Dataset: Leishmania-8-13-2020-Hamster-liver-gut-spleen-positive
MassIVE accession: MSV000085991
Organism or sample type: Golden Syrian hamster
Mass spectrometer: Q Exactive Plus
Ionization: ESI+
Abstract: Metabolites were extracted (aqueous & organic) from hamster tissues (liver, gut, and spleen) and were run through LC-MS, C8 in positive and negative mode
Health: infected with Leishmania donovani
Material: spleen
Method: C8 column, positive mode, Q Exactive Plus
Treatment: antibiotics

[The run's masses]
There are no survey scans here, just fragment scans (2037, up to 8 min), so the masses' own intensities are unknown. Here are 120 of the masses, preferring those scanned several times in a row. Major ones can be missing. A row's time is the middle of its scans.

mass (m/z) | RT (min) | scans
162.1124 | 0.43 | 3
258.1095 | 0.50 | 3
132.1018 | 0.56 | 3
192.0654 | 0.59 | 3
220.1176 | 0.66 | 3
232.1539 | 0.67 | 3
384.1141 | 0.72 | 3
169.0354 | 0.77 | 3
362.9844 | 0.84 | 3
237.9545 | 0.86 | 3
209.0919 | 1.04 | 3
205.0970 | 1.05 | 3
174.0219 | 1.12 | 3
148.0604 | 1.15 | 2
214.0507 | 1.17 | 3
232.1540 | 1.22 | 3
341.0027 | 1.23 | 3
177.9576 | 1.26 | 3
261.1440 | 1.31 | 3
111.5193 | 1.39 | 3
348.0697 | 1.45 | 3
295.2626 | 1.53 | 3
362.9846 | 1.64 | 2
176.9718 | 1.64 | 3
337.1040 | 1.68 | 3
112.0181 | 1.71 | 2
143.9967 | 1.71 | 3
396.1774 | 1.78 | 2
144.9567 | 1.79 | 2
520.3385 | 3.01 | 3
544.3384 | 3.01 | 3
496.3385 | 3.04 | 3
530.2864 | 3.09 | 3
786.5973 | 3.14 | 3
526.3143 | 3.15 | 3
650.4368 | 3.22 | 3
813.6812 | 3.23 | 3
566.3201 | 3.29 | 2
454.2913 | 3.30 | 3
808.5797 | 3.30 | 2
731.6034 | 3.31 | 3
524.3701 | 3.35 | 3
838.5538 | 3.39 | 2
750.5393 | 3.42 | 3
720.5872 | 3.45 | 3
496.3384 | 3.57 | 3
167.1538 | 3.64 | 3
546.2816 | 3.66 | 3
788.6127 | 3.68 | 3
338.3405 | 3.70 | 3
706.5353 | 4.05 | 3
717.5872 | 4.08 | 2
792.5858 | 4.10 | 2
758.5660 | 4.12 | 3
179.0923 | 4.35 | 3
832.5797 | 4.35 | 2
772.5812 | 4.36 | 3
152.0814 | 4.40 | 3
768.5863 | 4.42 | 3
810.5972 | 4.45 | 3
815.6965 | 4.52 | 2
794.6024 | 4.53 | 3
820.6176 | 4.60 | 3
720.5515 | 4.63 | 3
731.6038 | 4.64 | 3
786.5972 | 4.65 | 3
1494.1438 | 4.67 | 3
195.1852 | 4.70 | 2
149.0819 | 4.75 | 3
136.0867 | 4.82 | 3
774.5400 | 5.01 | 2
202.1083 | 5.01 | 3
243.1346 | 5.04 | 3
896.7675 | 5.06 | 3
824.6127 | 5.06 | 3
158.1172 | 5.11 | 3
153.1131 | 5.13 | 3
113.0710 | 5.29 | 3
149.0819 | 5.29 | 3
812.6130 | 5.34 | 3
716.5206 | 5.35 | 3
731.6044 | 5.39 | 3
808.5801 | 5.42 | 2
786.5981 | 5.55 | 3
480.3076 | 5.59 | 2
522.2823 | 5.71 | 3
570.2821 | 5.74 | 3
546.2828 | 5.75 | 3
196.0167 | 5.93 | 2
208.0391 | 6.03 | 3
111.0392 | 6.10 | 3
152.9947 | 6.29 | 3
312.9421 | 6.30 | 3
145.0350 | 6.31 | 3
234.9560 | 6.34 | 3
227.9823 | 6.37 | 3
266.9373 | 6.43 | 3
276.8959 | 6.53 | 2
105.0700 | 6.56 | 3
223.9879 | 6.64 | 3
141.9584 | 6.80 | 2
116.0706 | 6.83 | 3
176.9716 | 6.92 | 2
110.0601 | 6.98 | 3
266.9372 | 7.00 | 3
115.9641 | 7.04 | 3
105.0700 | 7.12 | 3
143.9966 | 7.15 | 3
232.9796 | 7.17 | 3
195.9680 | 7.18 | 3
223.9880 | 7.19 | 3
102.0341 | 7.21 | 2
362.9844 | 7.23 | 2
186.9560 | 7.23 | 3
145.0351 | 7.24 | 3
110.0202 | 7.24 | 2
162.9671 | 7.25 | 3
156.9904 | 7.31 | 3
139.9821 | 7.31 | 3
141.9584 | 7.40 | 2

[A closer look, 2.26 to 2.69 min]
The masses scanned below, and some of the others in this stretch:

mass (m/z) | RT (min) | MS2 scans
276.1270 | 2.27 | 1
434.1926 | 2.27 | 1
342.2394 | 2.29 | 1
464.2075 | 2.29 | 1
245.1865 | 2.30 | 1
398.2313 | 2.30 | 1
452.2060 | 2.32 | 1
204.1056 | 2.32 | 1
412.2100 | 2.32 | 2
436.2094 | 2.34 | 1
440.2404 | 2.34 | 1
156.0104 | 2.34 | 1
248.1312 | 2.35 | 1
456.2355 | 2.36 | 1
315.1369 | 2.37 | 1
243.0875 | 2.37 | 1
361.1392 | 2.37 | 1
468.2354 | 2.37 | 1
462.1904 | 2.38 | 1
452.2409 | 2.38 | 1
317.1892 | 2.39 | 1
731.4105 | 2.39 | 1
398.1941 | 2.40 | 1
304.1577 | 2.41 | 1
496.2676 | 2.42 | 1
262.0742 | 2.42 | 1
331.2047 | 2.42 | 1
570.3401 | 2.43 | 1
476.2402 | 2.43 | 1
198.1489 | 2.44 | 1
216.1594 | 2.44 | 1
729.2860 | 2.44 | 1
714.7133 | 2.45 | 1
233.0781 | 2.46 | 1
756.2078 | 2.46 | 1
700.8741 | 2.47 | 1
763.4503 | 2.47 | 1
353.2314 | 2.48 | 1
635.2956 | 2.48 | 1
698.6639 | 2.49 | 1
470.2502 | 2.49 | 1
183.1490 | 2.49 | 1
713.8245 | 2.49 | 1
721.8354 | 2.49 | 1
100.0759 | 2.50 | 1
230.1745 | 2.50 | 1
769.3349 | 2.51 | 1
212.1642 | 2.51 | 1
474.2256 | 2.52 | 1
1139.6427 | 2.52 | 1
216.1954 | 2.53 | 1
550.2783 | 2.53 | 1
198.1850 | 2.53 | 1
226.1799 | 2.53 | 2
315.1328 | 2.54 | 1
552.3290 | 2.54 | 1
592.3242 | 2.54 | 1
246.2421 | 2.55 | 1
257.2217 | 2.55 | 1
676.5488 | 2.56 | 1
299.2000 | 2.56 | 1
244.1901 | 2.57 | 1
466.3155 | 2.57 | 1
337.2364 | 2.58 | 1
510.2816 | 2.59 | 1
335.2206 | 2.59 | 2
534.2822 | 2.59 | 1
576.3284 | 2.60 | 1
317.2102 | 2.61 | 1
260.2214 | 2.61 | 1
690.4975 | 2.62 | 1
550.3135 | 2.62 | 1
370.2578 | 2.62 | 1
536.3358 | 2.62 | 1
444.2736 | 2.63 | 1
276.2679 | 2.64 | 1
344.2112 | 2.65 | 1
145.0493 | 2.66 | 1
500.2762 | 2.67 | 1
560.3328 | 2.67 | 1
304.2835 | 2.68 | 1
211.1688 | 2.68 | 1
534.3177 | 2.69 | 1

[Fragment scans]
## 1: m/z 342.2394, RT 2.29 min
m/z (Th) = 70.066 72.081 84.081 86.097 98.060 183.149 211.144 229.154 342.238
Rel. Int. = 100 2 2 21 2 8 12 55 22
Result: diprotin A, C17H31N3O4, [M+H]+, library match (level 2). SMILES CCC(C)C(N)C(=O)N1CCCC1C(=O)NC(C(=O)O)C(C)CC Stereochemistry is not determined.
Assigned peaks: 70.066: C4H8N+; 86.097: C5H12N+; 98.060: C5H8NO+; 183.149: C10H19N2O+; 211.144: C11H19N2O2+; 229.154: C11H21N2O3+; 342.238: C17H32N3O4+ precursor

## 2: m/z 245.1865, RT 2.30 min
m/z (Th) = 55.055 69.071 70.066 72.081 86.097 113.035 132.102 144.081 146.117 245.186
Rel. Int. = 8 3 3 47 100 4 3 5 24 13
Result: Ion C12H25N2O3+, likely [M+H]+ of C12H24N2O3; structure open. Estimated probability 0.97. Class: Carboxylic acids and derivatives.
Assigned peaks: 55.055: C4H7+; 72.081: C4H10N+; 86.097: C5H12N+; 113.035: C4H5N2O2+; 146.117: C7H16NO2+; 245.186: C12H25N2O3+ precursor

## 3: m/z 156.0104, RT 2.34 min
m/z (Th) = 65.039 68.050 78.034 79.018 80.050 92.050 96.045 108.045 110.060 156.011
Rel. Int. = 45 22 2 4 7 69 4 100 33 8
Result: Composition C6H6NO2S+; not identified further. Estimated probability 1.00. Class: Benzene and substituted derivatives.
Assigned peaks: 65.039: C5H5+; 68.050: C4H6N+; 80.050: C5H6N+; 92.050: C6H6N+; 108.045: C6H6NO+; 156.011: C6H6NO2S+ precursor

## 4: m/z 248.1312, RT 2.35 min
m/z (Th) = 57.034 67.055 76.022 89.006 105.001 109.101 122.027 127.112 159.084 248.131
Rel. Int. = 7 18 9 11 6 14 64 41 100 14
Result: Ion C11H22NO3S+, likely [M+H]+ of C11H21NO3S; structure open. Estimated probability 0.99. Class: Carboxylic acids and derivatives.
Assigned peaks: 57.034: C3H5O+; 67.055: C5H7+; 76.022: C2H6NS+; 89.006: C3H5OS+; 105.001: C3H5O2S+; 109.101: C8H13+; 122.027: C3H8NO2S+; 127.112: C8H15O+; 159.084: C8H15OS+; 248.131: C11H22NO3S+ precursor
Ranked candidates for C11H21NO3S [M+H]+: 16% CCCCCC(=O)CCSCC(N)C(=O)O (in silico); 84% none of these

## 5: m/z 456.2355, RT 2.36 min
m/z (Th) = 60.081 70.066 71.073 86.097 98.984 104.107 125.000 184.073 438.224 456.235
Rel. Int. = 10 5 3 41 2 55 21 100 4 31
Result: Ion C19H39NO9P+, likely [M+H]+ of C19H38NO9P; structure open. Estimated probability 0.90.
Assigned peaks: 60.081: C3H10N+; 70.066: C4H8N+; 86.097: C5H12N+; 104.107: C5H14NO+; 125.000: C2H6O4P+; 184.073: C5H15NO4P+; 438.224: C19H37NO8P+; 456.235: C19H39NO9P+ precursor
Ranked candidates for C19H38NO9P [M+H]+: 13% CCOC(=O)CCCCCCCC(=O)OCC(O)COP(=O)([O-])OCC[N+](C)(C)C (in silico); 87% none of these

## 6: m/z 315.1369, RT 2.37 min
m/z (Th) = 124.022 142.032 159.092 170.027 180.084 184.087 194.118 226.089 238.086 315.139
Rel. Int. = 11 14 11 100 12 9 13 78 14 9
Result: Tentative composition C14H23N2O4S+. Another ion of the same compound would help confirm this. Estimated probability 0.70.
Assigned peaks: 124.022: C6H6NS+; 142.032: C6H8NOS+; 159.092: C10H11N2+; 170.027: C7H8NO2S+; 180.084: C10H14NS+; 194.118: C11H16NO2+; 226.089: C11H16NO2S+; 315.139: C14H23N2O4S+ precursor

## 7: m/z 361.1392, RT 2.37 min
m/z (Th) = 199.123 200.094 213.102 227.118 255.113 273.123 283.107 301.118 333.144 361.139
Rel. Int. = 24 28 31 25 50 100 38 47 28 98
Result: Ion C18H21N2O6+, likely [M+H]+ of C18H20N2O6; structure open. Estimated probability 0.94.
Assigned peaks: 199.123: C13H15N2+; 200.094: C12H12N2O+•; 213.102: C13H13N2O+; 227.118: C14H15N2O+; 255.113: C15H15N2O2+; 273.123: C15H17N2O3+; 283.107: C16H15N2O3+; 301.118: C16H17N2O4+; 333.144: C17H21N2O5+; 361.139: C18H21N2O6+ precursor
Ranked candidates for C18H20N2O6 [M+H]+: 9% CC1=C(CCC(=O)O)C(=Cc2[nH]c(C=O)c(C)c2CCC(=O)O)NC1=O (in silico); 3% Cc1c(-c2[nH]c(C=O)c(CCC(=O)O)c2C)[nH]c(C=O)c1CCC(=O)O (in silico); 3% Cc1c(C=O)[nH]c(-c2[nH]c(C=O)c(C)c2CCC(=O)O)c1CCC(=O)O (in silico); 85% none of these

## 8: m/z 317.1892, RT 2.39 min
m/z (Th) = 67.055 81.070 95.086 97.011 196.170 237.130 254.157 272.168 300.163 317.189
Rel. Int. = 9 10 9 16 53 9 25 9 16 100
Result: Tentative composition C15H29N2O3S+. Estimated probability 0.88.
Assigned peaks: 67.055: C5H7+; 81.070: C6H9+; 95.086: C7H11+; 97.011: C5H5S+; 196.170: C12H22NO+; 237.130: C14H21OS+; 254.157: C14H24NOS+; 272.168: C14H26NO2S+; 300.163: C15H26NO3S+; 317.189: C15H29N2O3S+ precursor

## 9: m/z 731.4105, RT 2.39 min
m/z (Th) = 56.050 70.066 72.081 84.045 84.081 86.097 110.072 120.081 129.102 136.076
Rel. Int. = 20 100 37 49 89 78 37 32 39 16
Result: Small ions: 120.081 C8H10N+, 110.072 C5H8N3+, 86.097 C5H12N+, 84.081 C5H10N+, 84.045 C4H6NO+, 72.081 C4H10N+, 70.066 C4H8N+, 56.050 C3H6N+.

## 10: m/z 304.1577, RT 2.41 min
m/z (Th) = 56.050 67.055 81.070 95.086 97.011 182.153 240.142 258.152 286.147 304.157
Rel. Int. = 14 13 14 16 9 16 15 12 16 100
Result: Ion C14H26NO4S+, likely [M+H]+ of C14H25NO4S; structure open. Estimated probability 0.93. Class: Carboxylic acids and derivatives.
Assigned peaks: 56.050: C3H6N+; 67.055: C5H7+; 81.070: C6H9+; 95.086: C7H11+; 97.011: C5H5S+; 182.153: C11H20NO+; 240.142: C13H22NOS+; 258.152: C13H24NO2S+; 286.147: C14H24NO3S+; 304.157: C14H26NO4S+ precursor
Ranked candidates for C14H25NO4S [M+H]+: 15% O=C(O)CCCCCCCCCC1NC(C(=O)O)CS1 (in silico); 85% none of these

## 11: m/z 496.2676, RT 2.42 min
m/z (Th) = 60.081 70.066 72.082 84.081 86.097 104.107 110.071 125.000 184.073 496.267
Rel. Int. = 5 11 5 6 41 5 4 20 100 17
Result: Small ions: 104.107 C5H14NO+, 86.097 C5H12N+, 84.081 C5H10N+, 70.066 C4H8N+, 60.081 C3H10N+.

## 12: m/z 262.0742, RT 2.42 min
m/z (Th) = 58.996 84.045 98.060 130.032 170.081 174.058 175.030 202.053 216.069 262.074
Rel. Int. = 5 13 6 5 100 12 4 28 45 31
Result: Composition C10H16NO5S+; not identified further. Estimated probability 0.97.
Assigned peaks: 58.996: C2H3S+; 84.045: C4H6NO+; 98.060: C5H8NO+; 130.032: C5H8NOS+; 170.081: C8H12NO3+; 174.058: C7H12NO2S+; 202.053: C8H12NO3S+; 216.069: C9H14NO3S+; 262.074: C10H16NO5S+ precursor
Ranked candidates for C10H17NO6S [M+H-H2O]+: 6% O=C(O)CCCC(NC(CCS)C(=O)O)C(=O)O; 4% CSCCC(NC(CCC(=O)O)C(=O)O)C(=O)O; 90% none of these

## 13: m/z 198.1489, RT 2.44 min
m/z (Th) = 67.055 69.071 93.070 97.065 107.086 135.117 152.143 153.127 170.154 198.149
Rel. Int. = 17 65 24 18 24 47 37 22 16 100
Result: Composition C11H20NO2+; not identified further. Estimated probability 1.00.
Assigned peaks: 67.055: C5H7+; 69.071: C5H9+; 93.070: C7H9+; 97.065: C6H9O+; 107.086: C8H11+; 135.117: C10H15+; 152.143: C10H18N+; 153.127: C10H17O+; 170.154: C10H20NO+; 198.149: C11H20NO2+ precursor

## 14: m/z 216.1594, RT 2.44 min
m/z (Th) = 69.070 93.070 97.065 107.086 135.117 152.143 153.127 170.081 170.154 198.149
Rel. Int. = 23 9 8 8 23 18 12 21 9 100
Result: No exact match. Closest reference: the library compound, CCCC(C)CC(CN)CC(=O)O ([M+H]+ 188.1645), shifted by +27.9949 (+CO). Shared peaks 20, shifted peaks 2. So [M+H]+ of C11H21NO3. The link is tentative.
Assigned peaks: 69.070: C5H9+; 93.070: C7H9+; 97.065: C6H9O+; 107.086: C8H11+; 135.117: C10H15+; 152.143: C10H18N+; 153.127: C10H17O+; 170.154: C10H20NO+; 198.149: C11H20NO2+

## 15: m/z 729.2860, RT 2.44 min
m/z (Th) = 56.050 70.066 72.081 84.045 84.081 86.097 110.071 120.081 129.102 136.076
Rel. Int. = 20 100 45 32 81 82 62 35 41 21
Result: Small ions: 120.081 C8H10N+, 110.071 C5H8N3+, 86.097 C5H12N+, 84.081 C5H10N+, 84.045 C4H6NO+, 72.081 C4H10N+, 70.066 C4H8N+, 56.050 C3H6N+. Candidate ion formulas, none certain: C24H49N4O21+, score 0.15.

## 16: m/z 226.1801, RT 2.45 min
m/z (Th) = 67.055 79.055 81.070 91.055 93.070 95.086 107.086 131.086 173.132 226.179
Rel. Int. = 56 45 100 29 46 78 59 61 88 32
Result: Composition C13H24NO2+; not identified further. Estimated probability 1.00.
Assigned peaks: 67.055: C5H7+; 79.055: C6H7+; 81.070: C6H9+; 91.055: C7H7+; 93.070: C7H9+; 95.086: C7H11+; 107.086: C8H11+; 131.086: C10H11+; 173.132: C13H17+; 226.179: C13H24NO2+ precursor

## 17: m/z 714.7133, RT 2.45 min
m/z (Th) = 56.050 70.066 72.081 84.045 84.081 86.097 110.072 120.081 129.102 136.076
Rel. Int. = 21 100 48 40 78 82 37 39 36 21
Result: Small ions: 120.081 C8H10N+, 110.072 C5H8N3+, 86.097 C5H12N+, 84.081 C5H10N+, 84.045 C4H6NO+, 72.081 C4H10N+, 70.066 C4H8N+, 56.050 C3H6N+. Candidate ion formulas, none certain: C48H92NO2+, score 0.30.

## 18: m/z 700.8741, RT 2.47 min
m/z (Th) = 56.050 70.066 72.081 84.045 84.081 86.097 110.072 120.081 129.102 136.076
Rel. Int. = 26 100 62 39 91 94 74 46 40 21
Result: Small ions: 120.081 C8H10N+, 110.072 C5H8N3+, 86.097 C5H12N+, 84.081 C5H10N+, 84.045 C4H6NO+, 72.081 C4H10N+, 70.066 C4H8N+, 56.050 C3H6N+.

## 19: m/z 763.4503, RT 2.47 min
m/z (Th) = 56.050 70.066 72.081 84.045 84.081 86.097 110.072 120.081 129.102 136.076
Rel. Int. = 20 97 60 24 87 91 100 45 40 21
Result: Small ions: 120.081 C8H10N+, 110.072 C5H8N3+, 86.097 C5H12N+, 84.081 C5H10N+, 84.045 C4H6NO+, 72.081 C4H10N+, 70.066 C4H8N+, 56.050 C3H6N+.

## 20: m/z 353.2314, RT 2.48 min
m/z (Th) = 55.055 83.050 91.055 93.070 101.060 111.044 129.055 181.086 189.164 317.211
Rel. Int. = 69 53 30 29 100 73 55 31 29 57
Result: Composition C20H33O5+; not identified further. Estimated probability 1.00.
Assigned peaks: 55.055: C4H7+; 83.050: C5H7O+; 91.055: C7H7+; 93.070: C7H9+; 101.060: C5H9O2+; 111.044: C6H7O2+; 129.055: C6H9O3+; 181.086: C10H13O3+; 189.164: C14H21+; 317.211: C20H29O3+

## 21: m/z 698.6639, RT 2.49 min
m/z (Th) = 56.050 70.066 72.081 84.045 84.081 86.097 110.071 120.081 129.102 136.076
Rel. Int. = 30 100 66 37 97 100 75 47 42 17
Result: Small ions: 120.081 C8H10N+, 86.097 C5H12N+, 84.081 C5H10N+, 84.045 C4H6NO+, 72.081 C4H10N+, 70.066 C4H8N+, 56.050 C3H6N+. Candidate ion formulas, none certain: C43H88NO5+, score 0.74.

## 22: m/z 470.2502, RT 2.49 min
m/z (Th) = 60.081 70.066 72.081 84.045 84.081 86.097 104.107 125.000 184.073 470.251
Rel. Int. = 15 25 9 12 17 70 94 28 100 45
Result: A weak lead: LPC 12:1;O2, C20H40NO9P, [M+H]+. Estimated probability 0.53.
Assigned peaks: 60.081: C3H10N+; 70.066: C4H8N+; 72.081: C4H10N+; 84.045: C4H6NO+; 84.081: C5H10N+; 86.097: C5H12N+; 104.107: C5H14NO+; 125.000: C2H6O4P+; 184.073: C5H15NO4P+; 470.251: C20H41NO9P+ precursor

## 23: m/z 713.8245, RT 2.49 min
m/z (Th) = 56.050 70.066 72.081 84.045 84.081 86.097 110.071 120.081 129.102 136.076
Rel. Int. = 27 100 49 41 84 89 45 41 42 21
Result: Small ions: 120.081 C8H10N+, 110.071 C5H8N3+, 86.097 C5H12N+, 84.081 C5H10N+, 84.045 C4H6NO+, 72.081 C4H10N+, 70.066 C4H8N+, 56.050 C3H6N+.

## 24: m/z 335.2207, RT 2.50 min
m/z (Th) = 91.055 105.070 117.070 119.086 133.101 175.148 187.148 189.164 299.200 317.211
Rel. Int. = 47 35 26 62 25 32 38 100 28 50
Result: Composition C20H31O4+; not identified further. Estimated probability 1.00.
Assigned peaks: 91.055: C7H7+; 105.070: C8H9+; 117.070: C9H9+; 119.086: C9H11+; 133.101: C10H13+; 175.148: C13H19+; 187.148: C14H19+; 189.164: C14H21+; 299.200: C20H27O2+; 317.211: C20H29O3+

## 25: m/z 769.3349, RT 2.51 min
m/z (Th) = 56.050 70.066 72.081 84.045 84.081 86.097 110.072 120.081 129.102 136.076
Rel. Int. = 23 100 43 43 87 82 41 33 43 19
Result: Small ions: 120.081 C8H10N+, 110.072 C5H8N3+, 86.097 C5H12N+, 84.081 C5H10N+, 84.045 C4H6NO+, 72.081 C4H10N+, 70.066 C4H8N+, 56.050 C3H6N+.

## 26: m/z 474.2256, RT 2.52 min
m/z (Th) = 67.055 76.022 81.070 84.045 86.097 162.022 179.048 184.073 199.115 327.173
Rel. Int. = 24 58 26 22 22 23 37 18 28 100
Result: Ion C21H36N3O7S+, likely [M+H]+ of C21H35N3O7S; structure open. Estimated probability 0.83. Class: Carboxylic acids and derivatives.
Assigned peaks: 67.055: C5H7+; 76.022: C2H6NS+; 81.070: C6H9+; 84.045: C4H6NO+; 86.097: C5H12N+; 179.048: C5H11N2O3S+; 199.115: C11H19OS+; 327.173: C16H27N2O3S+
Ranked candidates for C21H35N3O7S [M+H]+: 6% CCCCCCC=CC(CC=O)SCC(NC(=O)CCC(N)C(=O)O)C(=O)NCC(=O)O (in silico); 4% CCCCCCCCC=CC(=O)NC(CCC(=O)NC(CS)C(=O)NCC(=O)O)C(=O)O (in silico); 4% CC(C)C1CCC(C)(C=O)CC1SCC(NC(=O)CCC(N)C(=O)O)C(=O)NCC(=O)O; 86% none of these

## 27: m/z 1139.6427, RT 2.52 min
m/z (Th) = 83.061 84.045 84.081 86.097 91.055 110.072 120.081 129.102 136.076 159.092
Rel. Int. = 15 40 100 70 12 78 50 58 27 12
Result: Tentative composition C55H87N12O14+. Estimated probability 0.58.
Assigned peaks: 83.061: C4H7N2+; 84.045: C4H6NO+; 84.081: C5H10N+; 86.097: C5H12N+; 91.055: C7H7+; 110.072: C5H8N3+; 120.081: C8H10N+; 129.102: C6H13N2O+; 136.076: C8H10NO+; 159.092: C10H11N2+

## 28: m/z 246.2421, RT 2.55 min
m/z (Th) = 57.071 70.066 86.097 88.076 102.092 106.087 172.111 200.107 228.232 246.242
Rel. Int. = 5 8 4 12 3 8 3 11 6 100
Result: Composition C14H32NO2+; not identified further. Estimated probability 1.00.
Assigned peaks: 57.071: C4H9+; 228.232: C14H30NO+; 246.242: C14H32NO2+ precursor

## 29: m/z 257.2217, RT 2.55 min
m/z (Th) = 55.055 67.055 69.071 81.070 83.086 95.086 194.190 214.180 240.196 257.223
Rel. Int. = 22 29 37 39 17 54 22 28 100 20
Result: Ion C14H29N2O2+, likely [M+H]+ of C14H28N2O2; structure open. Estimated probability 0.72.
Assigned peaks: 55.055: C4H7+; 67.055: C5H7+; 69.071: C5H9+; 81.070: C6H9+; 83.086: C6H11+; 95.086: C7H11+; 194.190: C13H24N+; 214.180: C12H24NO2+; 240.196: C14H26NO2+; 257.223: C14H29N2O2+ precursor
Ranked candidates: 47% tetradecanediamide, NC(=O)CCCCCCCCCCCCC(N)=O as [M+H]+; 11% 13-cyanotridecanoic acid, N#CCCCCCCCCCCCCC(=O)O as [M+NH4]+; 42% none of these

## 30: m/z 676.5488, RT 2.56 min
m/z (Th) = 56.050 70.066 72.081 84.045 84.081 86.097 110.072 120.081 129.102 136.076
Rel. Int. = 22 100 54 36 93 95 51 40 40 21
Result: Small ions: 120.081 C8H10N+, 110.072 C5H8N3+, 86.097 C5H12N+, 84.081 C5H10N+, 84.045 C4H6NO+, 72.081 C4H10N+, 70.066 C4H8N+, 56.050 C3H6N+.

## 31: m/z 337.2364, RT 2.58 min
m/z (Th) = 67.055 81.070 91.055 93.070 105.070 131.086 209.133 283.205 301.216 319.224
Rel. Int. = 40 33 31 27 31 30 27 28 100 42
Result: Composition C20H33O4+; not identified further. Estimated probability 1.00.
Assigned peaks: 67.055: C5H7+; 81.070: C6H9+; 91.055: C7H7+; 93.070: C7H9+; 105.070: C8H9+; 131.086: C10H11+; 283.205: C20H27O+; 301.216: C20H29O2+

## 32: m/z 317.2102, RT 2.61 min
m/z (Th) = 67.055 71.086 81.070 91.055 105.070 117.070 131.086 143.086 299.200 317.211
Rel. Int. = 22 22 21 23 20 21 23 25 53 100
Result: Composition C20H29O3+; not identified further. Estimated probability 1.00.
Assigned peaks: 67.055: C5H7+; 71.086: C5H11+; 81.070: C6H9+; 91.055: C7H7+; 105.070: C8H9+; 117.070: C9H9+; 131.086: C10H11+; 143.086: C11H11+; 299.200: C20H27O2+; 317.211: C20H29O3+ precursor

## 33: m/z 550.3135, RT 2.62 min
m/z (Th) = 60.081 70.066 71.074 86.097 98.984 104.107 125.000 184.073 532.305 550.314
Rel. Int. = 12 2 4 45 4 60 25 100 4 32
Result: Composition C26H49NO9P+; not identified further. Estimated probability 0.93. Class: Glycerophospholipids.
Assigned peaks: 60.081: C3H10N+; 86.097: C5H12N+; 104.107: C5H14NO+; 125.000: C2H6O4P+; 184.073: C5H15NO4P+; 550.314: C26H49NO9P+ precursor

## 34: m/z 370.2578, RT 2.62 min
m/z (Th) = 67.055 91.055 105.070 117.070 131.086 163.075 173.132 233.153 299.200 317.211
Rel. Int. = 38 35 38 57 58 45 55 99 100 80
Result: Prostaglandin E2, CCCCCC(O)C=CC1C(O)CC(=O)C1CC=CCCCC(=O)O or a close isomer (C20H32O5, [M+NH4]+). Estimated probability 0.90.
Assigned peaks: 67.055: C5H7+; 91.055: C7H7+; 105.070: C8H9+; 117.070: C9H9+; 131.086: C10H11+; 163.075: C10H11O2+; 173.132: C13H17+; 299.200: C20H27O2+; 317.211: C20H29O3+
Ranked candidates for C20H32O5 [M+NH4]+: 34% Prostaglandin E2, CCCCCC(O)C=CC1C(O)CC(=O)C1CC=CCCCC(=O)O; 6% PGI2, CCCCCC(O)C=CC1C(O)CC2OC(=CCCCC(=O)O)CC21; 6% CCCCCC=CCC(O)C=CC1C(=O)CC(O)C1CCCC(=O)O; 4% CCCCC(O)CC=CC1C(O)CC(=O)C1CC=CCCCC(=O)O; 3% CCCCCC(O)C=CC1C(O)CC2OCC(=CCCCC(=O)O)C21; 47% none of these

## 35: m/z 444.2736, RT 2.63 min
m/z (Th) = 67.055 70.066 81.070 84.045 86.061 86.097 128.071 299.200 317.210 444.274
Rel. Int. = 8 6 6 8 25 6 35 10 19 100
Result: Composition C26H38NO5+; not identified further. Estimated probability 0.92.
Assigned peaks: 67.055: C5H7+; 70.066: C4H8N+; 81.070: C6H9+; 84.045: C4H6NO+; 86.061: C4H8NO+; 86.097: C5H12N+; 128.071: C6H10NO2+; 299.200: C20H27O2+; 317.210: C20H29O3+; 444.274: C26H38NO5+ precursor

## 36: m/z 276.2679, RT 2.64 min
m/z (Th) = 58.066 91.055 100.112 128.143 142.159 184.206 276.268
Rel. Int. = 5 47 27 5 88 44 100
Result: Composition C19H34N+; not identified further. Estimated probability 1.00.
Assigned peaks: 58.066: C3H8N+; 91.055: C7H7+; 100.112: C6H14N+; 128.143: C8H18N+; 142.159: C9H20N+; 184.206: C12H26N+; 276.268: C19H34N+ precursor

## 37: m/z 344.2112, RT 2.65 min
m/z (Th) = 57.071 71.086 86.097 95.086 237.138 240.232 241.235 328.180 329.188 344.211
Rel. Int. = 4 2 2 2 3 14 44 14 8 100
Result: Tentative composition C23H26N3+.

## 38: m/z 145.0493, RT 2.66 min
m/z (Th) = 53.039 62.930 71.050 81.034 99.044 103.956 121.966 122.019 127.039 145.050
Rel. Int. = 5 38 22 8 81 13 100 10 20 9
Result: Composition C6H9O4+; not identified further. Some main peaks are unassigned, so the spectrum may be mixed.

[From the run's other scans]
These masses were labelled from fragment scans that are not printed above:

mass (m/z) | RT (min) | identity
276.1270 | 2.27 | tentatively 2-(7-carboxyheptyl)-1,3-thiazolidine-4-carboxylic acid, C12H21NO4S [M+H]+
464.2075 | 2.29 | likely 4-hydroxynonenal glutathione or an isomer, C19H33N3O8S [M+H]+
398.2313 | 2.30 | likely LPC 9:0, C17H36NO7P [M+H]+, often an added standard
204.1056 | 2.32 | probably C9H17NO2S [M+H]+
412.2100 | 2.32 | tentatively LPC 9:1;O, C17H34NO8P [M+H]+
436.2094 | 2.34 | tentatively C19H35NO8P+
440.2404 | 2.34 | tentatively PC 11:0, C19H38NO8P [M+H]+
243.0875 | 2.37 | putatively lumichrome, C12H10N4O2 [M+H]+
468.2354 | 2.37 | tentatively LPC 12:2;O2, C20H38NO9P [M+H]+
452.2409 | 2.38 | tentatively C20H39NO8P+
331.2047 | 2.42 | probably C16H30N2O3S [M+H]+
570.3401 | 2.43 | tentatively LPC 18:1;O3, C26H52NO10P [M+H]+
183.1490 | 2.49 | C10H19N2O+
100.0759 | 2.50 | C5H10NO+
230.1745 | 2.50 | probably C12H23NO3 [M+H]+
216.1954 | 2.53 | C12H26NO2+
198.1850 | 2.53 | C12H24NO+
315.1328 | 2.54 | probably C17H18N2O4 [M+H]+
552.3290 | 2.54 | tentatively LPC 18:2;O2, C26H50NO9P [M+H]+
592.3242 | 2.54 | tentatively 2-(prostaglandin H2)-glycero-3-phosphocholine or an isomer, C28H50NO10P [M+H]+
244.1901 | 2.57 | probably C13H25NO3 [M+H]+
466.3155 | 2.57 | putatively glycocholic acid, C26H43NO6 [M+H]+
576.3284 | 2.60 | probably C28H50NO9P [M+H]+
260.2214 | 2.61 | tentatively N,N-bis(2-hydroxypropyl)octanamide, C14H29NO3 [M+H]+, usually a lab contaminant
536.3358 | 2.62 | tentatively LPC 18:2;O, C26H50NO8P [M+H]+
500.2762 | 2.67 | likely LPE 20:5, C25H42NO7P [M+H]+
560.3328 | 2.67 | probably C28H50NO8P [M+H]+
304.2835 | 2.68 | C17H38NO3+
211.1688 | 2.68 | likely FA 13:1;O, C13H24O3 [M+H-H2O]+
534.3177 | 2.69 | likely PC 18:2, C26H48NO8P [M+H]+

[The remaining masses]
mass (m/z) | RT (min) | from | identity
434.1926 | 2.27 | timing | probably [M+Na]+ of the molecule that gives 412.2100 (tentatively LPC 9:1;O)
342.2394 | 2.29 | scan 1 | putatively diprotin A or an isomer, C17H31N3O4 [M+H]+
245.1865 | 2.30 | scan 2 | probably C12H24N2O3 [M+H]+
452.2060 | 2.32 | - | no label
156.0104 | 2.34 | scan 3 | C6H6NO2S+
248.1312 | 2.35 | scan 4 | probably C11H21NO3S [M+H]+
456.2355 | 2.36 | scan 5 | probably C19H38NO9P [M+H]+
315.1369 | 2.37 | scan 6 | tentatively C14H23N2O4S+
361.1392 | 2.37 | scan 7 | probably C18H20N2O6 [M+H]+
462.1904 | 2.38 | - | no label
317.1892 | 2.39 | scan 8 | tentatively C15H29N2O3S+
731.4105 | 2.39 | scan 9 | no label
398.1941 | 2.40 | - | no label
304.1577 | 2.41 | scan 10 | probably C14H25NO4S [M+H]+
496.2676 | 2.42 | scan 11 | no label
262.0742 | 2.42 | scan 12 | C10H16NO5S+
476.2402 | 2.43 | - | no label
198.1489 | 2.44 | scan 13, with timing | probably [M+H-H2O]+ of the molecule that gives 216.1594 (C11H21NO3)
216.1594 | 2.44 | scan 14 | probably C11H21NO3 [M+H]+
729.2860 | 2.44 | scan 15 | no label
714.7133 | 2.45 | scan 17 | no label
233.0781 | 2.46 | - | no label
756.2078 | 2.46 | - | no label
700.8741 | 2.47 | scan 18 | no label
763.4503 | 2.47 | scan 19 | no label
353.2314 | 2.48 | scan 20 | C20H33O5+
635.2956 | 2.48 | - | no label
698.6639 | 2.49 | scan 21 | no label
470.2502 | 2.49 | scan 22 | tentatively LPC 12:1;O2, C20H40NO9P [M+H]+
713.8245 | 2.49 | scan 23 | no label
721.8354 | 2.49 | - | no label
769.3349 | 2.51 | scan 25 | no label
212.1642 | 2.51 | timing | probably [M+H-H2O]+ of the molecule that gives 230.1745 (C12H23NO3)
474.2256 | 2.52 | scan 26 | probably C21H35N3O7S [M+H]+
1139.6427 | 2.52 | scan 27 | tentatively C55H87N12O14+
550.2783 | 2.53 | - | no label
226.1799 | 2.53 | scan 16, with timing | probably [M+H-H2O]+ of the molecule that gives 244.1901 (C13H25NO3)
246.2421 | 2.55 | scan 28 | C14H32NO2+
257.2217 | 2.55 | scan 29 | probably C14H28N2O2 [M+H]+
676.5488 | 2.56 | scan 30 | no label
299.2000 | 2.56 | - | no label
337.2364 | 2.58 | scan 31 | C20H33O4+
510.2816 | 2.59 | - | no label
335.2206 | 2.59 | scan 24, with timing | probably [M+H-H2O]+ of the molecule that gives 370.2578 (Prostaglandin E2 or an isomer)
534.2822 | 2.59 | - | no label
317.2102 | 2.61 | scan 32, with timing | probably [M+H-2H2O]+ of the molecule that gives 370.2578 (Prostaglandin E2 or an isomer)
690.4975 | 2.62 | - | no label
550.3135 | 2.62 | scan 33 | C26H49NO9P+
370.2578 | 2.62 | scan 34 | Prostaglandin E2 or an isomer, C20H32O5 [M+NH4]+
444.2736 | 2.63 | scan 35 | C26H38NO5+
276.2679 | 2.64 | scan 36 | C19H34N+
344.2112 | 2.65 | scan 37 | tentatively C23H26N3+
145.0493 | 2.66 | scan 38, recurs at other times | probably C6H9O4+ (the spectrum may be mixed) (perhaps background, or a peak's tail)

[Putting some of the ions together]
- At 2.32 min, 2 masses probably come from one molecule, tentatively LPC 9:1;O (C17H34NO8P): 412.2100 [M+H]+ and 434.1926 [M+Na]+.
- At 2.44 min, 2 masses probably come from one molecule, C11H21NO3: 216.1594 [M+H]+ and 198.1489 [M+H-H2O]+.
- At 2.50 min, 2 masses probably come from one molecule, C12H23NO3: 230.1745 [M+H]+ and 212.1642 [M+H-H2O]+.
- At 2.57 min, 2 masses probably come from one molecule, C13H25NO3: 244.1901 [M+H]+ and 226.1799 [M+H-H2O]+.
- At 2.62 min, 3 masses probably come from one molecule, Prostaglandin E2 or an isomer (C20H32O5): 370.2578 [M+NH4]+, 335.2206 [M+H-H2O]+ and 317.2102 [M+H-2H2O]+.